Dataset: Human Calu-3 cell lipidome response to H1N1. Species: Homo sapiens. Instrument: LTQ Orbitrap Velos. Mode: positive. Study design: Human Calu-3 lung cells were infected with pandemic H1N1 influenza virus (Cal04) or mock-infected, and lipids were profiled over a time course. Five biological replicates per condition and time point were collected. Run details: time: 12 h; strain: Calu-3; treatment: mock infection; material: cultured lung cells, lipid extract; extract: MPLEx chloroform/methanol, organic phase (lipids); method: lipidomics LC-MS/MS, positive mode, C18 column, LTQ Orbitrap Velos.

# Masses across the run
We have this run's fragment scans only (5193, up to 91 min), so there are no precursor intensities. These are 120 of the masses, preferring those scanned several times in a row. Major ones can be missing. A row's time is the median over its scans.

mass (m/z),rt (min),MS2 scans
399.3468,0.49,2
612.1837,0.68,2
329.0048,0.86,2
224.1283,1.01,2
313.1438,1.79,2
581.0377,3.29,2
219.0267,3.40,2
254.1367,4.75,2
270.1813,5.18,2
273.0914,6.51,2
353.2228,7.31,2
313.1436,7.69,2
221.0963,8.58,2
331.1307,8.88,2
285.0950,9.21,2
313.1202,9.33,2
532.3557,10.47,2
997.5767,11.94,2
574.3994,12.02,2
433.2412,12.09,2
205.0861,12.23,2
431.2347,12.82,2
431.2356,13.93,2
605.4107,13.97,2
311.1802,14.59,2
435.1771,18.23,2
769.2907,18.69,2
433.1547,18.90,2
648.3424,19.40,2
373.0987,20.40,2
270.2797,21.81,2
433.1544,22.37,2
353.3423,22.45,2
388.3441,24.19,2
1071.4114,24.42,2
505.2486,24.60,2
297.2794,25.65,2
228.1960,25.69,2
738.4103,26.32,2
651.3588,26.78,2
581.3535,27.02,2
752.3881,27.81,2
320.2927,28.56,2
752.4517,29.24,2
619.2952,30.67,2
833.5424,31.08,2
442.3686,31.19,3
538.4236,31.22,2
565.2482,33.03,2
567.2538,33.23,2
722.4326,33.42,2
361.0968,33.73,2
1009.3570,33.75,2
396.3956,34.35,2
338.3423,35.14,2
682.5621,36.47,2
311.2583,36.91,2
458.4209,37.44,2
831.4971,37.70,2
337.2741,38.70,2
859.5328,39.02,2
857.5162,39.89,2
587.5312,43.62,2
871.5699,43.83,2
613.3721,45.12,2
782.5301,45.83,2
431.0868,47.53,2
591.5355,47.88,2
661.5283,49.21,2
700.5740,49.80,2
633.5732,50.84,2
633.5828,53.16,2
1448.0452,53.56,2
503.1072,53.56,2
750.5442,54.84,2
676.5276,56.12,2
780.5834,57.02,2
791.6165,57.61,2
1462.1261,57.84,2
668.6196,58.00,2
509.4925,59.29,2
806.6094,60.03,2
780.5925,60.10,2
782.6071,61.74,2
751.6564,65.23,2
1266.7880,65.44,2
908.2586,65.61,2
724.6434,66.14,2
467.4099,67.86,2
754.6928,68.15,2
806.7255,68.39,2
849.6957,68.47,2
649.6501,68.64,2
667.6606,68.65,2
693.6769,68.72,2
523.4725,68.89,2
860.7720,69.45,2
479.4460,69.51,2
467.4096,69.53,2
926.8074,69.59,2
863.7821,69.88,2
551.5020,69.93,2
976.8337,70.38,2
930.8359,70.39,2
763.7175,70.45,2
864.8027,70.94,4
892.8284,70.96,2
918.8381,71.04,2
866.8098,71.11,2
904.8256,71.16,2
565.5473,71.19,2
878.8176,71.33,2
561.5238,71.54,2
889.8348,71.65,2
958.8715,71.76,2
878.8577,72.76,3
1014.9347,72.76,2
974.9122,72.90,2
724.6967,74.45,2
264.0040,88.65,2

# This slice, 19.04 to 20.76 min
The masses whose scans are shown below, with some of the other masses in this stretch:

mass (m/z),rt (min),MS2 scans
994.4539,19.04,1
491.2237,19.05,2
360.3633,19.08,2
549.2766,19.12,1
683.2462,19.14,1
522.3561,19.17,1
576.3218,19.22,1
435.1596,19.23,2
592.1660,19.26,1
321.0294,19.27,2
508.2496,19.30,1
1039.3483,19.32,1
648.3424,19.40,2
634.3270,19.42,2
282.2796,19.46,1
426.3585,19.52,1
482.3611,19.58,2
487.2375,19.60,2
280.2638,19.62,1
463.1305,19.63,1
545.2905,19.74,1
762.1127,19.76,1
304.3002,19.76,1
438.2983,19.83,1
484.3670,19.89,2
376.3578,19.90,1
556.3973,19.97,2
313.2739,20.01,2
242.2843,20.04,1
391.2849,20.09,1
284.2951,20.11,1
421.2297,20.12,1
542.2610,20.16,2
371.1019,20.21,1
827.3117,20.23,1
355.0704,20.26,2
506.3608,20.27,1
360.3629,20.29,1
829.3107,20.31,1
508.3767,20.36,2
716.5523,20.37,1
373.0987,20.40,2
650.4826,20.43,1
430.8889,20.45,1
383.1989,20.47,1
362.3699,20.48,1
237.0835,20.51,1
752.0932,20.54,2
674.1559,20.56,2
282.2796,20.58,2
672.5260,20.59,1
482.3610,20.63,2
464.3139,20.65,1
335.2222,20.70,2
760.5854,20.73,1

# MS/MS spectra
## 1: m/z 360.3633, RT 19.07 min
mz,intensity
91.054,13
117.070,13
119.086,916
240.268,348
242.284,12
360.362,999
Composition C25H46N+; not identified further. (p = 1.00). Likely class: Benzene and substituted derivatives.
Fragment ions: 119.086 = C9H11+ | 240.268 = C16H34N+ | 360.362 = precursor

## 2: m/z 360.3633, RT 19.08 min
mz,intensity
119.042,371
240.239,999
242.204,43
Best ion formula, uncertain: C25H46N+.

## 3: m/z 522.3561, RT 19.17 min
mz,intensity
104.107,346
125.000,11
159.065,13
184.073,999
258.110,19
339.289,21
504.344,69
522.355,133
LPC 18:1, C26H52NO7P, [M+H]+; lysophosphatidylcholine by its class-specific fragments.
Fragment ions: 104.107 = C5H14NO+ | 184.073 = C5H15NO4P+ | 504.344 = C26H51NO6P+ (H2O lost) | 522.355 = precursor

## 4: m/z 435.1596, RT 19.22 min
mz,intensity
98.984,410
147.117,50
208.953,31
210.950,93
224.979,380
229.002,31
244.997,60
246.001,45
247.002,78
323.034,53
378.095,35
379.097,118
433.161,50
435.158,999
Neutral losses: C4H8 to 379.097. Fragments with one fitting formula: 147.117 C11H15+.

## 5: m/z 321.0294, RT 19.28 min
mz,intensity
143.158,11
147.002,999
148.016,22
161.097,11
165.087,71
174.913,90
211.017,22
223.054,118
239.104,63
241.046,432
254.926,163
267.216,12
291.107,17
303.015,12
Tentative formulas, best first: C15H8F3N2OS+ 0.63; C17H9ClF3O+ 0.14. The first would be C15H7F3N2OS as [M+H]+. Under C15H8F3N2OS+: fragments: 241.046 C15H7F2O+, 223.054 C15H8FO+.

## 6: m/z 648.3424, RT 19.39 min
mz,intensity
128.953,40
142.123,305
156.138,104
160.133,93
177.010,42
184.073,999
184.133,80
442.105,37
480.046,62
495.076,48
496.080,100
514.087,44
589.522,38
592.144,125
Tentative formulas, best first: C31H56NO9P2+ 0.09. Fragments with one fitting formula: 142.123 C8H16NO+.

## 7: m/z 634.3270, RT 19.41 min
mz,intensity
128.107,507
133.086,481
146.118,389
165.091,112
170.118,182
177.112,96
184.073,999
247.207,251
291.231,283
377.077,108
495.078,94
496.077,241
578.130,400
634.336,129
Fragments with one fitting formula: 170.118 C9H16NO2+, 146.118 C7H16NO2+, 128.107 C7H14NO+.

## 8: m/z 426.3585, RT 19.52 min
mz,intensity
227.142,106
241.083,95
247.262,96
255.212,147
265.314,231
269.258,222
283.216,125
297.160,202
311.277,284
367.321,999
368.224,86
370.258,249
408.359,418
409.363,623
Best ion formula, uncertain: C25H48NO4+.

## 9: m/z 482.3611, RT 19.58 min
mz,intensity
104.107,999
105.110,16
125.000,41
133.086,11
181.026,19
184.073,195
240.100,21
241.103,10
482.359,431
[M+H]+ of LPC O-16:0, C24H52NO6P; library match, given at the level the spectrum supports. The spectrum does not separate it from PC O-16:0. Compound class: ether lysophosphatidylcholine.
Fragment ions: 104.107 = C5H14NO+ | 125.000 = C2H6O4P+ | 181.026 = C5H10O5P+ | 184.073 = C5H15NO4P+ | 240.100 = C8H19NO5P+ | 482.359 = precursor

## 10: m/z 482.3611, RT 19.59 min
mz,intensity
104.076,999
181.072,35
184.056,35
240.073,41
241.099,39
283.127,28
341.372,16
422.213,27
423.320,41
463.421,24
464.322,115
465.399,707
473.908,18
Composition C24H53NO6P+; not identified further. This scan alone may not settle the call.

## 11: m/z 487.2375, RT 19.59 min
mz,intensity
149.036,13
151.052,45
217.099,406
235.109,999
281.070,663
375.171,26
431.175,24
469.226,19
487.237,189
Tentative formulas, best first: C24H41O6P2+ 0.81. The first would be C24H40O6P2 as [M+H]+. Under C24H41O6P2+: fragments: 281.070 C10H19O5P2+, 217.099 C10H18O3P+, 151.052 C5H12O3P+.

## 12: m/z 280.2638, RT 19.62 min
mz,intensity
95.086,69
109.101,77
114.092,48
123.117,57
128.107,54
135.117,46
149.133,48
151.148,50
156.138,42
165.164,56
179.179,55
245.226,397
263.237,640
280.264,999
Composition C18H34NO+; not identified further. (p = 1.00). Likely class: Fatty Acyls.
Fragment ions: 95.086 = C7H11+ | 109.101 = C8H13+ | 114.092 = C6H12NO+ | 123.117 = C9H15+ | 128.107 = C7H14NO+ | 135.117 = C10H15+ | 149.133 = C11H17+ | 151.148 = C11H19+ | 156.138 = C9H18NO+ | 165.164 = C12H21+ | 179.179 = C13H23+ | 245.226 = C18H29+ (H2O + NH3 lost) | 263.237 = C18H31O+ (NH3 lost) | 280.264 = precursor

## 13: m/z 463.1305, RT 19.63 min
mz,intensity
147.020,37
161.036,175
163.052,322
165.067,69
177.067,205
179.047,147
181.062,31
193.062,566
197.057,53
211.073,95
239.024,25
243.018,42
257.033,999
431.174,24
Tentative formulas, best first: C25H20FN2O6+ 0.11.

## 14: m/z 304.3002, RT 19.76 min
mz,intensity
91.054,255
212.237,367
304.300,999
Benzododecinium, CCCCCCCCCCCC[N+](C)(C)Cc1ccccc1 or a close isomer (C21H38N, [M]+). (p = 0.96). Likely class: Benzene and substituted derivatives.
Possible structures for C21H38N [M]+ (probability): Benzododecinium, CCCCCCCCCCCC[N+](C)(C)Cc1ccccc1: 0.49 | not listed: 0.51
Fragment ions: 91.054 = C7H7+ | 212.237 = C14H30N+ (C7H8 lost) | 304.300 = precursor

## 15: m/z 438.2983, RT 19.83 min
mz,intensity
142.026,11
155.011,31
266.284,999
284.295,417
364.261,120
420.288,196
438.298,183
C21H44NO6P, seen as [M+H]+: LPE O-16:1. Double-bond position and branching are not determined. (ether lysophosphatidylethanolamine).
Fragment ions: 142.026 = C2H9NO4P+ | 155.011 = C3H8O5P+ | 266.284 = C18H36N+ | 284.295 = C18H38NO+ | 364.261 = C18H39NO4P+ (C3H6O2 lost) | 420.288 = C21H43NO5P+ (H2O lost) | 438.298 = precursor

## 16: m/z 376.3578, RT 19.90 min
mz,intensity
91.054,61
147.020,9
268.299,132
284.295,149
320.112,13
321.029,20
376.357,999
C25H46NO+; most likely C25H46NO as [M]+. No structure assigned. (p = 0.92). Likely class: Benzene and substituted derivatives.
Possible structures for C25H46NO [M]+ (probability): benzyl-(2-hydroxyhexadecyl)-dimethylazanium, CCCCCCCCCCCCCCC(O)C[N+](C)(C)Cc1ccccc1: 0.46 | not listed: 0.54
Fragment ions: 91.054 = C7H7+ | 268.299 = C18H38N+ | 284.295 = C18H38NO+ (C7H8 lost) | 376.357 = precursor

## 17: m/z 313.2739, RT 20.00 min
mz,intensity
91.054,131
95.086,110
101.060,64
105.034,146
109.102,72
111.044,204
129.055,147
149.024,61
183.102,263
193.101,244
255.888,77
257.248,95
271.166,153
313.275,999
Composition C19H37O3+; not identified further. This scan alone may not settle the call.

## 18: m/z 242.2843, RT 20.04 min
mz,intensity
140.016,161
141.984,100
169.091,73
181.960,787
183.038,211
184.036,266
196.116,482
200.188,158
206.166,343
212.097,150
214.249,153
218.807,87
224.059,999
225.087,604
Best ion formula, uncertain: C16H36N+.

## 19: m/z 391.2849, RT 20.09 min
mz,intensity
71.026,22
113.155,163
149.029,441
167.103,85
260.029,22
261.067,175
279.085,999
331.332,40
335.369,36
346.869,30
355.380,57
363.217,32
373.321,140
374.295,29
Best ion formula, uncertain: C24H39O4+. This scan alone may not settle the call. Much of the strong signal is not assigned to this ion.

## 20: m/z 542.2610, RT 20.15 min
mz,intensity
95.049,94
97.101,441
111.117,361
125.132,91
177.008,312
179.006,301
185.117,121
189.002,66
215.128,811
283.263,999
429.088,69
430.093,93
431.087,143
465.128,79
Fragments with one fitting formula: 125.132 C9H17+, 111.117 C8H15+, 97.101 C7H13+, 95.049 C6H7O+.

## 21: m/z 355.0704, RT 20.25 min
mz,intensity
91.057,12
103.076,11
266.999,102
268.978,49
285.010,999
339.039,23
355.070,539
Reads as siloxane background ion. (p = 0.95)

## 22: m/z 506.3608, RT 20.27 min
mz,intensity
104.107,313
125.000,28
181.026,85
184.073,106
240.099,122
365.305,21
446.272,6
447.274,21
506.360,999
C26H53NO6P+; most likely C26H52NO6P as [M+H]+. No structure assigned. (p = 0.98). Likely class: Glycerophospholipids.
Fragment ions: 104.107 = C5H14NO+ | 125.000 = C2H6O4P+ | 181.026 = C5H10O5P+ | 184.073 = C5H15NO4P+ | 240.099 = C8H19NO5P+ | 365.305 = C23H41O3+ | 506.360 = precursor

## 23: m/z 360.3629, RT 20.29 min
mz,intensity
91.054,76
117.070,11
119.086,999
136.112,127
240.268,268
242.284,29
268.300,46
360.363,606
Composition C25H46N+; not identified further. (p = 1.00). Likely class: Benzene and substituted derivatives.
Fragment ions: 91.054 = C7H7+ | 119.086 = C9H11+ | 136.112 = C9H14N+ | 240.268 = C16H34N+ | 268.300 = C18H38N+ (C7H8 lost) | 360.363 = precursor

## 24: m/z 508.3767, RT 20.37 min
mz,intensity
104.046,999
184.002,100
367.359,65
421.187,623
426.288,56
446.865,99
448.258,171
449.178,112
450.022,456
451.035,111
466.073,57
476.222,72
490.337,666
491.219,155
Best ion formula, uncertain: C26H55NO6P+.

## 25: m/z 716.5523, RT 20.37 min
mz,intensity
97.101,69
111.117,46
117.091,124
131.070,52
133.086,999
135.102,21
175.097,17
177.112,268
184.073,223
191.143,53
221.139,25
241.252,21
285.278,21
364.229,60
Tentatively CCCCCCCCCCCCCCOCCOCCOCCOCCOCCOCCOCCOCCOCCOCCOCCO or a related isomer (C36H74O12, [M+NH4]+). (p = 0.51). Likely class: Organooxygen compounds.
Fragment ions: 97.101 = C7H13+ | 111.117 = C8H15+ | 117.091 = C6H13O2+ | 131.070 = C6H11O3+ | 133.086 = C6H13O3+ | 177.112 = C8H17O4+ | 191.143 = C13H19O+

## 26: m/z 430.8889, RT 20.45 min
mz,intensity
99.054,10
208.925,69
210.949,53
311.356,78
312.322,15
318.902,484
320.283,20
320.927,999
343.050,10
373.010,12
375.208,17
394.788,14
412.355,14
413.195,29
Reads as inorganic or metal-containing ion. (p = 0.80)

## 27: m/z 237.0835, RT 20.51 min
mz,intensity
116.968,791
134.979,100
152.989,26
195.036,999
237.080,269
Reads as inorganic or metal-containing ion. (p = 0.93)

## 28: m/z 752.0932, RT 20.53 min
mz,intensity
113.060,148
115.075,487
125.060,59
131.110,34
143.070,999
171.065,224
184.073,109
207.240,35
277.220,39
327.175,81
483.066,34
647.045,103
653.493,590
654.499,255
Fragments with one fitting formula: 143.070 C7H11O3+, 115.075 C6H11O2+.

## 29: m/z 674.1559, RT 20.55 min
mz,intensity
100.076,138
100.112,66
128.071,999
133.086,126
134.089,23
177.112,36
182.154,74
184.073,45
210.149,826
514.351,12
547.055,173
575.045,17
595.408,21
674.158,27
Tentative formulas, best first: C27H32NO19+ 0.87. Under C27H32NO19+: fragment formulas: 547.055 C20H19O18+, 210.149 C12H20NO2+, 182.154 C11H20NO+, 133.086 C6H13O3+.

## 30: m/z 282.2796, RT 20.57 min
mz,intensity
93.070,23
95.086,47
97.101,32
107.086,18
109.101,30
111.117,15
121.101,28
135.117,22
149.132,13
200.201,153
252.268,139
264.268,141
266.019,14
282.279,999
Composition C18H36NO+; not identified further. (p = 1.00).
Fragment ions: 93.070 = C7H9+ | 95.086 = C7H11+ | 97.101 = C7H13+ | 107.086 = C8H11+ | 109.101 = C8H13+ | 111.117 = C8H15+ | 121.101 = C9H13+ | 135.117 = C10H15+ | 149.132 = C11H17+ | 200.201 = C12H26NO+ (C6H10 lost) | 252.268 = C17H34N+ (CH2O lost) | 264.268 = C18H34N+ (H2O lost) | 282.279 = precursor

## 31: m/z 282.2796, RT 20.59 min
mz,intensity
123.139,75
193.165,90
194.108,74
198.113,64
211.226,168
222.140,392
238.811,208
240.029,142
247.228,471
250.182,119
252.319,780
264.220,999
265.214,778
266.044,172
Best ion formula, uncertain: C18H36NO+.

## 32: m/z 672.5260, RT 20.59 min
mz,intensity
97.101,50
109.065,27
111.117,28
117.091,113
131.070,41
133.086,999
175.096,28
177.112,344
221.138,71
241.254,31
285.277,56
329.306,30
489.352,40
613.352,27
C34H74NO11+; most likely C34H70O11 as [M+NH4]+. No structure assigned. (p = 0.94). Likely class: Organooxygen compounds.
Possible structures for C34H70O11 [M+NH4]+ (probability): CCCCCCCCCCCCCCOCCOCCOCCOCCOCCOCCOCCOCCOCCOCCO: 0.49 | not listed: 0.51
Fragment ions: 97.101 = C7H13+ | 117.091 = C6H13O2+ | 131.070 = C6H11O3+ | 133.086 = C6H13O3+ | 177.112 = C8H17O4+ | 221.138 = C10H21O5+

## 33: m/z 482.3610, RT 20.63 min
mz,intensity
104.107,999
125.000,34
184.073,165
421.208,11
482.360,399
Likely the lipid LPC O-16:0 (C24H52NO6P, [M+H]+). (p = 0.84).
Fragment ions: 104.107 = C5H14NO+ | 184.073 = C5H15NO4P+ | 482.360 = precursor

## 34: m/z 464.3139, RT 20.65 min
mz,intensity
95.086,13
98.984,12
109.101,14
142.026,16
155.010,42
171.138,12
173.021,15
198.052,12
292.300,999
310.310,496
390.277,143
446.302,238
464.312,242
[M+H]+ of LPE O-18:2, C23H46NO6P. (p = 0.95).
Fragment ions: 155.010 = C3H8O5P+ | 292.300 = C20H38N+ | 310.310 = C20H40NO+ | 390.277 = C20H41NO4P+ (C3H6O2 lost) | 446.302 = C23H45NO5P+ (H2O lost) | 464.312 = precursor

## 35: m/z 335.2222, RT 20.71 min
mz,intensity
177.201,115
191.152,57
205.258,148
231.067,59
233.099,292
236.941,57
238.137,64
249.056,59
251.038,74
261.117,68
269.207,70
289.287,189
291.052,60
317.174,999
Composition C20H31O4+; not identified further. This scan alone may not settle the call.

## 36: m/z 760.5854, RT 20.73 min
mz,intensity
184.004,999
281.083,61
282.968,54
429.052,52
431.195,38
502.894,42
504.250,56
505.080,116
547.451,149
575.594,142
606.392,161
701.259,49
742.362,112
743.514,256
Composition C42H83NO8P+; not identified further. This scan alone may not settle the call.

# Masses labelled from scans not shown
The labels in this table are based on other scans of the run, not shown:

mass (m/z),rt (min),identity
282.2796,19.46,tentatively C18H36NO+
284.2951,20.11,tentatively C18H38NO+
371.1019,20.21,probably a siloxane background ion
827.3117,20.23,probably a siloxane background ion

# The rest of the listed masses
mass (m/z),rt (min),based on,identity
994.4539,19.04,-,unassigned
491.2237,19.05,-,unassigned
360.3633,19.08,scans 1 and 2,C25H46N+
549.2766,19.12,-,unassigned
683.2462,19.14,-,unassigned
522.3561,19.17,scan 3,"LPC 18:1, C26H52NO7P [M+H]+"
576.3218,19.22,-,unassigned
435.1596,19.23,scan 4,unassigned
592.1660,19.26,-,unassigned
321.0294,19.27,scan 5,unassigned
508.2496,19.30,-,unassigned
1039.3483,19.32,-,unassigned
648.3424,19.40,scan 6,unassigned
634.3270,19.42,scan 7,unassigned
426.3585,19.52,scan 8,tentatively C25H48NO4+
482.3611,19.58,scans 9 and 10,"putatively LPC O-16:0 or an isomer, C24H52NO6P [M+H]+"
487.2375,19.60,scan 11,unassigned
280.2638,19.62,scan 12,C18H34NO+
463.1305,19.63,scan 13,unassigned
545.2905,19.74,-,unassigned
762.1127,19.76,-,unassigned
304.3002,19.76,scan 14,"Benzododecinium or an isomer, C21H38N [M]+, usually a lab contaminant"
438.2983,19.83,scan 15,"putatively LPE O-16:1, C21H44NO6P [M+H]+"
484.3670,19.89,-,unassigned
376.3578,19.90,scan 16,probably C25H46NO [M]+
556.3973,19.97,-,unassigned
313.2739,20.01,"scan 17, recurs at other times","probably C19H37O3+ (perhaps background, or a peak's tail)"
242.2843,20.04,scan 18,tentatively C16H36N+
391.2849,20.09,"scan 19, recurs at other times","tentatively C24H39O4+ (the spectrum may be mixed) (perhaps background, or a peak's tail)"
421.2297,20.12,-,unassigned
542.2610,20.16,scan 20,unassigned
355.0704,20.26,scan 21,probably a siloxane background ion
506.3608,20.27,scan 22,probably C26H52NO6P [M+H]+
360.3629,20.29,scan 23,C25H46N+
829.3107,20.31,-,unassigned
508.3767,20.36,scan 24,tentatively C26H55NO6P+
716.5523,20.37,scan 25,"tentatively CCCCCCCCCCCCCCOCCOCCOCCOCCOCCOCCOCCOCCOCCOCCOCCO or an isomer, C36H74O12 [M+NH4]+, usually a lab contaminant"
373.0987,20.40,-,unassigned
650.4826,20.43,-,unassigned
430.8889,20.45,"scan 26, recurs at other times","probably an inorganic or metal-containing ion (perhaps background, or a peak's tail)"
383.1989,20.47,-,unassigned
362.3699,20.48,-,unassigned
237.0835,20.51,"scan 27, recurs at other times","probably an inorganic or metal-containing ion (perhaps background, or a peak's tail)"
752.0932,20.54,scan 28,unassigned
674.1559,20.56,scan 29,unassigned
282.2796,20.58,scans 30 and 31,C18H36NO+
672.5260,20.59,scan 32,probably C34H70O11 [M+NH4]+
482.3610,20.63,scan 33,"likely LPC O-16:0, C24H52NO6P [M+H]+"
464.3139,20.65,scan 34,"LPE O-18:2, C23H46NO6P [M+H]+"
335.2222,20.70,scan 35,probably C20H31O4+
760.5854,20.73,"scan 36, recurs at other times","probably C42H83NO8P+ (perhaps background, or a peak's tail)"